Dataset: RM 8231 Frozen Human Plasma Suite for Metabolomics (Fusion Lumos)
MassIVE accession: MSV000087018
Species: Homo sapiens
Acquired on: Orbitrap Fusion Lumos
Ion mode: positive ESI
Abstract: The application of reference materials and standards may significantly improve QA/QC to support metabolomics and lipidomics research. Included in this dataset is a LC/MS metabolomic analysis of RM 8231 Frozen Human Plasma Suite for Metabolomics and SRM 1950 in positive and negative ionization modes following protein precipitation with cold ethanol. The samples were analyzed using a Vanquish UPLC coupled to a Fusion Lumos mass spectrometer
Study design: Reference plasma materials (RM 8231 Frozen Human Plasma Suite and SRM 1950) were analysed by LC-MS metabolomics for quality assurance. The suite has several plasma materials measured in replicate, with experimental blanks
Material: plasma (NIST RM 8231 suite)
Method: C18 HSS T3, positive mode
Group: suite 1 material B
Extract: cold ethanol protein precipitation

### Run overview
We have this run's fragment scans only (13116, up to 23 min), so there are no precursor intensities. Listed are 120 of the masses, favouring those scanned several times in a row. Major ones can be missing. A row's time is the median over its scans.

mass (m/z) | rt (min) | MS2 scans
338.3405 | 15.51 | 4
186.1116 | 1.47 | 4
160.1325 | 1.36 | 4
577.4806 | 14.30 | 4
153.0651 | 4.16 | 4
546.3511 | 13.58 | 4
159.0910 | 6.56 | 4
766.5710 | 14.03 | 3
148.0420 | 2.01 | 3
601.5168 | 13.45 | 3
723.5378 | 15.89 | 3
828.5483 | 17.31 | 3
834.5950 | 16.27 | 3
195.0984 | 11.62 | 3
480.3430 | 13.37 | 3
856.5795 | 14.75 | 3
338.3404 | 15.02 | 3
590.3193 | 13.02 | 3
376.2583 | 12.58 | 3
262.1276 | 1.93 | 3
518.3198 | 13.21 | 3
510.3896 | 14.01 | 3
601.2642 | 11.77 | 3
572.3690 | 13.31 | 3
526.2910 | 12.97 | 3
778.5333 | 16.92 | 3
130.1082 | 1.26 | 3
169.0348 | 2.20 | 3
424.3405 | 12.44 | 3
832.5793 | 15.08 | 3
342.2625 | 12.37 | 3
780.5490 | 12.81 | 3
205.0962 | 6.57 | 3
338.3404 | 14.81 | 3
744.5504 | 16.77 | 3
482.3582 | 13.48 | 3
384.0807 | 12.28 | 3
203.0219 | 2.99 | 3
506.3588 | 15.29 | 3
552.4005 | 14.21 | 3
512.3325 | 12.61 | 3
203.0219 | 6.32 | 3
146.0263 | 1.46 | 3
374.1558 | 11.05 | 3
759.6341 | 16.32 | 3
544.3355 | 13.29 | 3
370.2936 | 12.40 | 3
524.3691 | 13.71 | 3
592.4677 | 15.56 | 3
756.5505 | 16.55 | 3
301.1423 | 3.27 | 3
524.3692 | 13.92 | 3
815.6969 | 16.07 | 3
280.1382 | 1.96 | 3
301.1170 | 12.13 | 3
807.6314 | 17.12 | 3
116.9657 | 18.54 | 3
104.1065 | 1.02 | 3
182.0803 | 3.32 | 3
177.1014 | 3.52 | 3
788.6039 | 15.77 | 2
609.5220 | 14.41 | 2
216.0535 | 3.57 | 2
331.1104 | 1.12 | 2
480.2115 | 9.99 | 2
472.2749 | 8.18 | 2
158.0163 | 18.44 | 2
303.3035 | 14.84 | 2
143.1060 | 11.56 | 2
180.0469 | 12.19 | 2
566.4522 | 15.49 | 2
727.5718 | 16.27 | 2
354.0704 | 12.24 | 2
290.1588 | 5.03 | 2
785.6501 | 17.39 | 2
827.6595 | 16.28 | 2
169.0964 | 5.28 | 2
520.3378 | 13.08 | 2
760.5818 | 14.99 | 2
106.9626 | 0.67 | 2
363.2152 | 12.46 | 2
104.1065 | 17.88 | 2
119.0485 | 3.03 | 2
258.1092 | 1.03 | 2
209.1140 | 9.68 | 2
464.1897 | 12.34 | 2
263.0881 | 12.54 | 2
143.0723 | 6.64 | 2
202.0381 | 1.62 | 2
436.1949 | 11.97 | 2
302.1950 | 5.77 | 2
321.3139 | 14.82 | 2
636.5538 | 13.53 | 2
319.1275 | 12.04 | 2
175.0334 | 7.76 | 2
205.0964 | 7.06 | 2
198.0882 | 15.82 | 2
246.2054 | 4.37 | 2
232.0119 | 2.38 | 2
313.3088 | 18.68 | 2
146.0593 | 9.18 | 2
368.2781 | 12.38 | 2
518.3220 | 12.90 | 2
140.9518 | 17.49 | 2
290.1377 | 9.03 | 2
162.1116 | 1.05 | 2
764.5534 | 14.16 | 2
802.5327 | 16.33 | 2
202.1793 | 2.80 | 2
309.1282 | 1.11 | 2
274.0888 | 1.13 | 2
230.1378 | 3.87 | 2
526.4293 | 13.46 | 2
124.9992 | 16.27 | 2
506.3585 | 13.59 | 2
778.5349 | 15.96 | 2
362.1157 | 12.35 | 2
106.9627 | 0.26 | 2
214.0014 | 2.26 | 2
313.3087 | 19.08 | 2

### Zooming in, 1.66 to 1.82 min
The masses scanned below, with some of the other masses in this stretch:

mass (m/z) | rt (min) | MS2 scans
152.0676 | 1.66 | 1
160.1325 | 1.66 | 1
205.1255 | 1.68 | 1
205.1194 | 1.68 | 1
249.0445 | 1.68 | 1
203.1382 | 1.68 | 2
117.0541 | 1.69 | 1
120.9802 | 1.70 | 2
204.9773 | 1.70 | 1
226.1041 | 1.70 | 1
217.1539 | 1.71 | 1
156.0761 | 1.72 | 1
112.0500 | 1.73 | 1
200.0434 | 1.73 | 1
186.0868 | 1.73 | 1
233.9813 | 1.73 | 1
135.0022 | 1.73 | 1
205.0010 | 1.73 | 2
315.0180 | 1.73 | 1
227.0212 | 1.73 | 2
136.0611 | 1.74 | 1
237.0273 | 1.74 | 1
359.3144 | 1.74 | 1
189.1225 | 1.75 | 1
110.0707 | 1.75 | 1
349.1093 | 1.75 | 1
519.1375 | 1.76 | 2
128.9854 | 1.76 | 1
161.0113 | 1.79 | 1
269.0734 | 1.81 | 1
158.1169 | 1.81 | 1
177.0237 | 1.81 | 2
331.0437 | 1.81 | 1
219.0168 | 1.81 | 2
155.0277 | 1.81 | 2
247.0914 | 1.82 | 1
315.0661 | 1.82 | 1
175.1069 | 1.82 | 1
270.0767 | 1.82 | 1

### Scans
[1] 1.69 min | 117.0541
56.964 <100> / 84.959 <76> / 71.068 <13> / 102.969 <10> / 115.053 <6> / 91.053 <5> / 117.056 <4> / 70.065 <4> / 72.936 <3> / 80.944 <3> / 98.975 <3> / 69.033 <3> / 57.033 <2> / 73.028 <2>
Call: Ion formula probably C5H9O3+. The call may need more than this one scan. Some main peaks are unassigned, so the spectrum may be mixed.

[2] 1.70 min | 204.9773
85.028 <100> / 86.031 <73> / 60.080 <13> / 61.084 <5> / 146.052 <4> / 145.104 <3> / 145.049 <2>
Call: Unknown.

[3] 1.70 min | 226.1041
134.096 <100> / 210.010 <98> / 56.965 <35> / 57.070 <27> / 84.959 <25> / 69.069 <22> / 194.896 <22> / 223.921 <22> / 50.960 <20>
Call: Ion formula probably C9H17NNaO4+. This ion alone may not settle the call.

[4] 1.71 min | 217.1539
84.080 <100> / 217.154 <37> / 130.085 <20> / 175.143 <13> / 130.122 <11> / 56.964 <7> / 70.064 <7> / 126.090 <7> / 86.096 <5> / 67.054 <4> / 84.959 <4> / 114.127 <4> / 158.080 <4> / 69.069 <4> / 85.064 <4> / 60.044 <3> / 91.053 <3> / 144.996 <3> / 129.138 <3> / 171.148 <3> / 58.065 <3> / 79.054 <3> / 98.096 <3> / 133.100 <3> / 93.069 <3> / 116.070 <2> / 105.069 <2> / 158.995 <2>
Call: Neutral losses: C2H2O to 175.143. Peaks explained: 130.085 C6H12NO2+, 84.080 C5H10N+. Tentatively N2-acetyl,N6,N6-dimethyllysine, CC(=O)NC(CCCCN(C)C)C(=O)O (C10H20N2O3, [M+H]+). Likely class: Carboxylic acids and derivatives.
Structure candidates for C10H20N2O3 [M+H]+, most likely first:
- 67% N2-acetyl,N6,N6-dimethyllysine, CC(=O)NC(CCCCN(C)C)C(=O)O
- 33% other

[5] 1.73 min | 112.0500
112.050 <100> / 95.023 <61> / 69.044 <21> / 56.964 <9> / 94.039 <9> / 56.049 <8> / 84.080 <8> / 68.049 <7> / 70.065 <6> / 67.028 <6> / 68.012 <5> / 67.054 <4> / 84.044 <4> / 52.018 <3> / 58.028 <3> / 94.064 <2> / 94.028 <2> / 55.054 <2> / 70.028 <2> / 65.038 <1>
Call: Neutral losses: NH3 to 95.023, H2O to 94.039, HNCO to 69.044. Peaks explained: 95.023 C4H3N2O+, 94.039 C4H4N3+, 69.044 C3H5N2+, 56.049 C3H6N+. [M+H]+ of C4H5N3O; a weak lead is Cytosine, N=c1ccnc(O)[nH]1 or something close to it. Likely class: Diazines.
Structure candidates for C4H5N3O [M+H]+, most likely first:
- 43% Cytosine, N=c1ccnc(O)[nH]1
- 5% 1-hydroxypyrimidin-4-imine, N=c1ccn(O)cn1
- 52% other

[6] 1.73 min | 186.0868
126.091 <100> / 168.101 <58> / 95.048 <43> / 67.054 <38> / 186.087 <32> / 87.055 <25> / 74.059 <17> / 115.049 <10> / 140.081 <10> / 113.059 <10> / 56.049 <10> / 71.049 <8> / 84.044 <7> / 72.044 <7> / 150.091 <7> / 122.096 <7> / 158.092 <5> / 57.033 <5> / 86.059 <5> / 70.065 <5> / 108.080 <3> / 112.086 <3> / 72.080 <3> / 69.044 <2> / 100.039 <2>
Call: The ion is C7H12N3O3+. May be an in-source fragment.

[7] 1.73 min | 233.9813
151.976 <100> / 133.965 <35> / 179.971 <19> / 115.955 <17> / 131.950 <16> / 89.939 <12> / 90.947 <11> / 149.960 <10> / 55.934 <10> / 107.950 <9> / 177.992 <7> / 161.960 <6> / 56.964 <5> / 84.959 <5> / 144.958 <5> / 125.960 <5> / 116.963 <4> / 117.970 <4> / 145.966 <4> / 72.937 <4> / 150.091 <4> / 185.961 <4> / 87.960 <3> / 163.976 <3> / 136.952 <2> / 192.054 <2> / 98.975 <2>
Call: Likely inorganic or metal-containing ion.

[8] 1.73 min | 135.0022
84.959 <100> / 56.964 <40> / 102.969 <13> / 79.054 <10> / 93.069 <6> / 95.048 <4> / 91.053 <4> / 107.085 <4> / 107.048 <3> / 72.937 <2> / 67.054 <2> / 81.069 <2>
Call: Not annotated.

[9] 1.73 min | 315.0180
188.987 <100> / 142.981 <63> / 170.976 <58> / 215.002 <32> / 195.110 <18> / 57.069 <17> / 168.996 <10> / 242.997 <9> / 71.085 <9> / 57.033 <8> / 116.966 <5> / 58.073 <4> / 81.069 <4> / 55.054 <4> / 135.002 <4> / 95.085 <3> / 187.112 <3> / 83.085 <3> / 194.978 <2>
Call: Likely inorganic or metal-containing ion. This scan alone may not settle the call.

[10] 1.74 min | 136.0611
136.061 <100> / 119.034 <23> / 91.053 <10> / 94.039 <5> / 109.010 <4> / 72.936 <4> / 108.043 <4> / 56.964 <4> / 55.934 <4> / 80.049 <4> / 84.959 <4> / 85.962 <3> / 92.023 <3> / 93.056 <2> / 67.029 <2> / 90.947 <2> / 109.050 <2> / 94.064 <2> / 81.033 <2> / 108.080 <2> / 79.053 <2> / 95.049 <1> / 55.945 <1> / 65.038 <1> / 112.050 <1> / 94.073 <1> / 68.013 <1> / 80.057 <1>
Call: Neutral losses: NH3 to 119.034. Fragment formulas: 119.034 C5H3N4+, 109.050 C4H5N4+, 94.039 C4H4N3+, 92.023 C4H2N3+, 67.029 C3H3N2+. The ion is C5H6N5+.

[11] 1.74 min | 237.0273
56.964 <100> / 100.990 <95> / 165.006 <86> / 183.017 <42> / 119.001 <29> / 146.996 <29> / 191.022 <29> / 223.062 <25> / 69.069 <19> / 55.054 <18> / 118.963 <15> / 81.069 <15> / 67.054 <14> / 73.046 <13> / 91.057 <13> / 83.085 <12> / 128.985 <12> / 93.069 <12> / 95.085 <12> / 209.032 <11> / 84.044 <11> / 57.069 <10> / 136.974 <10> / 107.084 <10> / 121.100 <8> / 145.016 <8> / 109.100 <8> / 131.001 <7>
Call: Neutral losses: CO to 209.032, CH2O2 to 191.022, C6H12O6 to 56.964. Low-mass fragments fit 84.044 C4H6NO+, 57.069 C4H9+, 55.054 C4H7+.

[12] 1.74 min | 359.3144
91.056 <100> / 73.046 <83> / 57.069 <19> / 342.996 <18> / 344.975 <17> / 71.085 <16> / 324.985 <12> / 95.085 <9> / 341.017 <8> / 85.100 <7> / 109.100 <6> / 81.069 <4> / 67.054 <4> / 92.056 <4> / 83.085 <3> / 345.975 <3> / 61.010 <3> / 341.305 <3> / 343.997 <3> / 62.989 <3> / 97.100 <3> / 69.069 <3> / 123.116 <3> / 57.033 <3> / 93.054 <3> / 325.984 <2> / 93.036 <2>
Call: Fragment formulas: 71.085 C5H11+, 57.069 C4H9+. The ion is C21H43O4+. Some main peaks are unassigned, so the spectrum may be mixed.

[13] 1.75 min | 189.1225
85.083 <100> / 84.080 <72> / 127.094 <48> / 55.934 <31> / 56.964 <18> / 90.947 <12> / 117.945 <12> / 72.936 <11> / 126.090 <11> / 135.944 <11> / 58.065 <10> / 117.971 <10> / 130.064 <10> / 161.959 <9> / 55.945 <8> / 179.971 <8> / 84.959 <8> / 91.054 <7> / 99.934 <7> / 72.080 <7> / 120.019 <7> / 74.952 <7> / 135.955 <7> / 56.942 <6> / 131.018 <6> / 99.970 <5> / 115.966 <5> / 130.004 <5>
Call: Fragment formulas: 126.090 C7H12NO+, 84.080 C5H10N+. C8H17N2O3+; most likely C8H16N2O3 as [M+H]+. No structure assigned. Some main peaks are unassigned, so the spectrum may be mixed.

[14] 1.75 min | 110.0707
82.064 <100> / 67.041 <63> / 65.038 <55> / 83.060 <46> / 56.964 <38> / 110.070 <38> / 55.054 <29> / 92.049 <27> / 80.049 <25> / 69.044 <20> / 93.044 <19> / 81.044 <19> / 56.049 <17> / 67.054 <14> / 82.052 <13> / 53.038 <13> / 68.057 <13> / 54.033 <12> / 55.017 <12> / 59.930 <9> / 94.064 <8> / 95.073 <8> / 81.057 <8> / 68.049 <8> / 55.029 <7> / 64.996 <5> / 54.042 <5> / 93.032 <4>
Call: Neutral losses: NH3 to 93.044, HCN to 83.060. Fragment formulas: 83.060 C4H7N2+, 55.054 C4H7+. The ion is C5H8N3+. May be an in-source fragment.

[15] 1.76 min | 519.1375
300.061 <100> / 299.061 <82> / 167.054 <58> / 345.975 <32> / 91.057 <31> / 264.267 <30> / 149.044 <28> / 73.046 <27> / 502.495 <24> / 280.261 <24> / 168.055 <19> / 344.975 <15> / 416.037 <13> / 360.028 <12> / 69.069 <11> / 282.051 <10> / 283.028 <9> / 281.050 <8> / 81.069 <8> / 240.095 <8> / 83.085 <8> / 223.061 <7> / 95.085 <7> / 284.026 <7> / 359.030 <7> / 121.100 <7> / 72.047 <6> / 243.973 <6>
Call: Likely siloxane background ion. This scan alone may not settle the call.

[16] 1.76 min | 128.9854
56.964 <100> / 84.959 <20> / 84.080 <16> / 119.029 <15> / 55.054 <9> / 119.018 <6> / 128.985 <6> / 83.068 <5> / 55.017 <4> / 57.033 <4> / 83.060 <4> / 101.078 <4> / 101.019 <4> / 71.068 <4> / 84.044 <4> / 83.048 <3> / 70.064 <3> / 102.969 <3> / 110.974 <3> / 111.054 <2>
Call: Likely metal adduct ion.

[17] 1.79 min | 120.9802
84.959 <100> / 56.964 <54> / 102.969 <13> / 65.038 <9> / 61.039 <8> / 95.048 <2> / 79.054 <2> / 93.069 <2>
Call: Probably not a sample metabolite as such: calcium adduct ion, CaCH5O4+.

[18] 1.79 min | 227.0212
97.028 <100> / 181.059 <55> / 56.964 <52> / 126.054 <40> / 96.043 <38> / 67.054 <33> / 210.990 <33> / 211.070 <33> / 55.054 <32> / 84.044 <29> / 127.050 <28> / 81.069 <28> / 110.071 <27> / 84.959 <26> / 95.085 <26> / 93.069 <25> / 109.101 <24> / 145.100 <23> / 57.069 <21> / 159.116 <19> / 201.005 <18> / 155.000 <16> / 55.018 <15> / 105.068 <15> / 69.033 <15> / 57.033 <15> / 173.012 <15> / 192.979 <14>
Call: Low-mass fragments fit 126.054 C6H8NO2+, 97.028 C5H5O2+, 96.043 C5H6NO+, 67.054 C5H7+, 55.054 C4H7+.

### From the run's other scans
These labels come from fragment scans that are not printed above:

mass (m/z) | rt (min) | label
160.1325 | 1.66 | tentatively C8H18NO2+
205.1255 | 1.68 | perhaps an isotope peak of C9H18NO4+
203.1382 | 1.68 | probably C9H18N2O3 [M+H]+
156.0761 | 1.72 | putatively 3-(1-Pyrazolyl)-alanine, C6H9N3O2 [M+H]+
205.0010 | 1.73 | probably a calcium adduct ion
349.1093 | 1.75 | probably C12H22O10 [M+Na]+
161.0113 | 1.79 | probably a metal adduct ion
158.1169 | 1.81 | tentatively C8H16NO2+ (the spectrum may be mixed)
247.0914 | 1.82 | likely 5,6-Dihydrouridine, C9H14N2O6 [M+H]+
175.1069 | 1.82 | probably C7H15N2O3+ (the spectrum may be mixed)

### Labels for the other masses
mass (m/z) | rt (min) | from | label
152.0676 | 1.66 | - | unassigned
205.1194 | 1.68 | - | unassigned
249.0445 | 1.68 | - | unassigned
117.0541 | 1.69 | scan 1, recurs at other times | tentatively C5H9O3+ (the spectrum may be mixed) (perhaps background, or a peak's tail)
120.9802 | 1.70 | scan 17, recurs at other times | probably a calcium adduct ion (perhaps background, or a peak's tail)
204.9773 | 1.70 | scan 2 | unassigned
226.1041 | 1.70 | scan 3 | tentatively C9H17NNaO4+
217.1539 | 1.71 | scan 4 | tentatively N2-acetyl,N6,N6-dimethyllysine, C10H20N2O3 [M+H]+
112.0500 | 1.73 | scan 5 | tentatively Cytosine or an isomer, C4H5N3O [M+H]+
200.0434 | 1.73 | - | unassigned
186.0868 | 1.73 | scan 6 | probably C7H12N3O3+
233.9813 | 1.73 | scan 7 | probably an inorganic or metal-containing ion
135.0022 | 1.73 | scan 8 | unassigned
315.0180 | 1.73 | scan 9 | probably an inorganic or metal-containing ion
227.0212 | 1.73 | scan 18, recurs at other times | unassigned (perhaps background, or a peak's tail)
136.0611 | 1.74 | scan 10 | probably C5H6N5+
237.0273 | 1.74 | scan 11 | unassigned
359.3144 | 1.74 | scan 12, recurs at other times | probably C21H43O4+ (the spectrum may be mixed) (perhaps background, or a peak's tail)
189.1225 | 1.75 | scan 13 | probably C8H16N2O3 [M+H]+ (the spectrum may be mixed)
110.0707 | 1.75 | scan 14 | probably C5H8N3+
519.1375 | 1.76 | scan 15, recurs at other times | probably a siloxane background ion (perhaps background, or a peak's tail)
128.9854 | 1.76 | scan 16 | probably a metal adduct ion
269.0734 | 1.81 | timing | probably [M+Na]+ of the molecule that gives 247.0914 (likely 5,6-Dihydrouridine)
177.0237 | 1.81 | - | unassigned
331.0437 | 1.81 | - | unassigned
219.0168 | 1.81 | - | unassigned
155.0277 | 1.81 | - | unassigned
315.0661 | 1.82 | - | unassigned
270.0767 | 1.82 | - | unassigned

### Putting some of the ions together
- At 1.82 min, 2 masses probably come from one molecule, likely 5,6-Dihydrouridine (C9H14N2O6): 247.0914 [M+H]+ and 269.0734 [M+Na]+.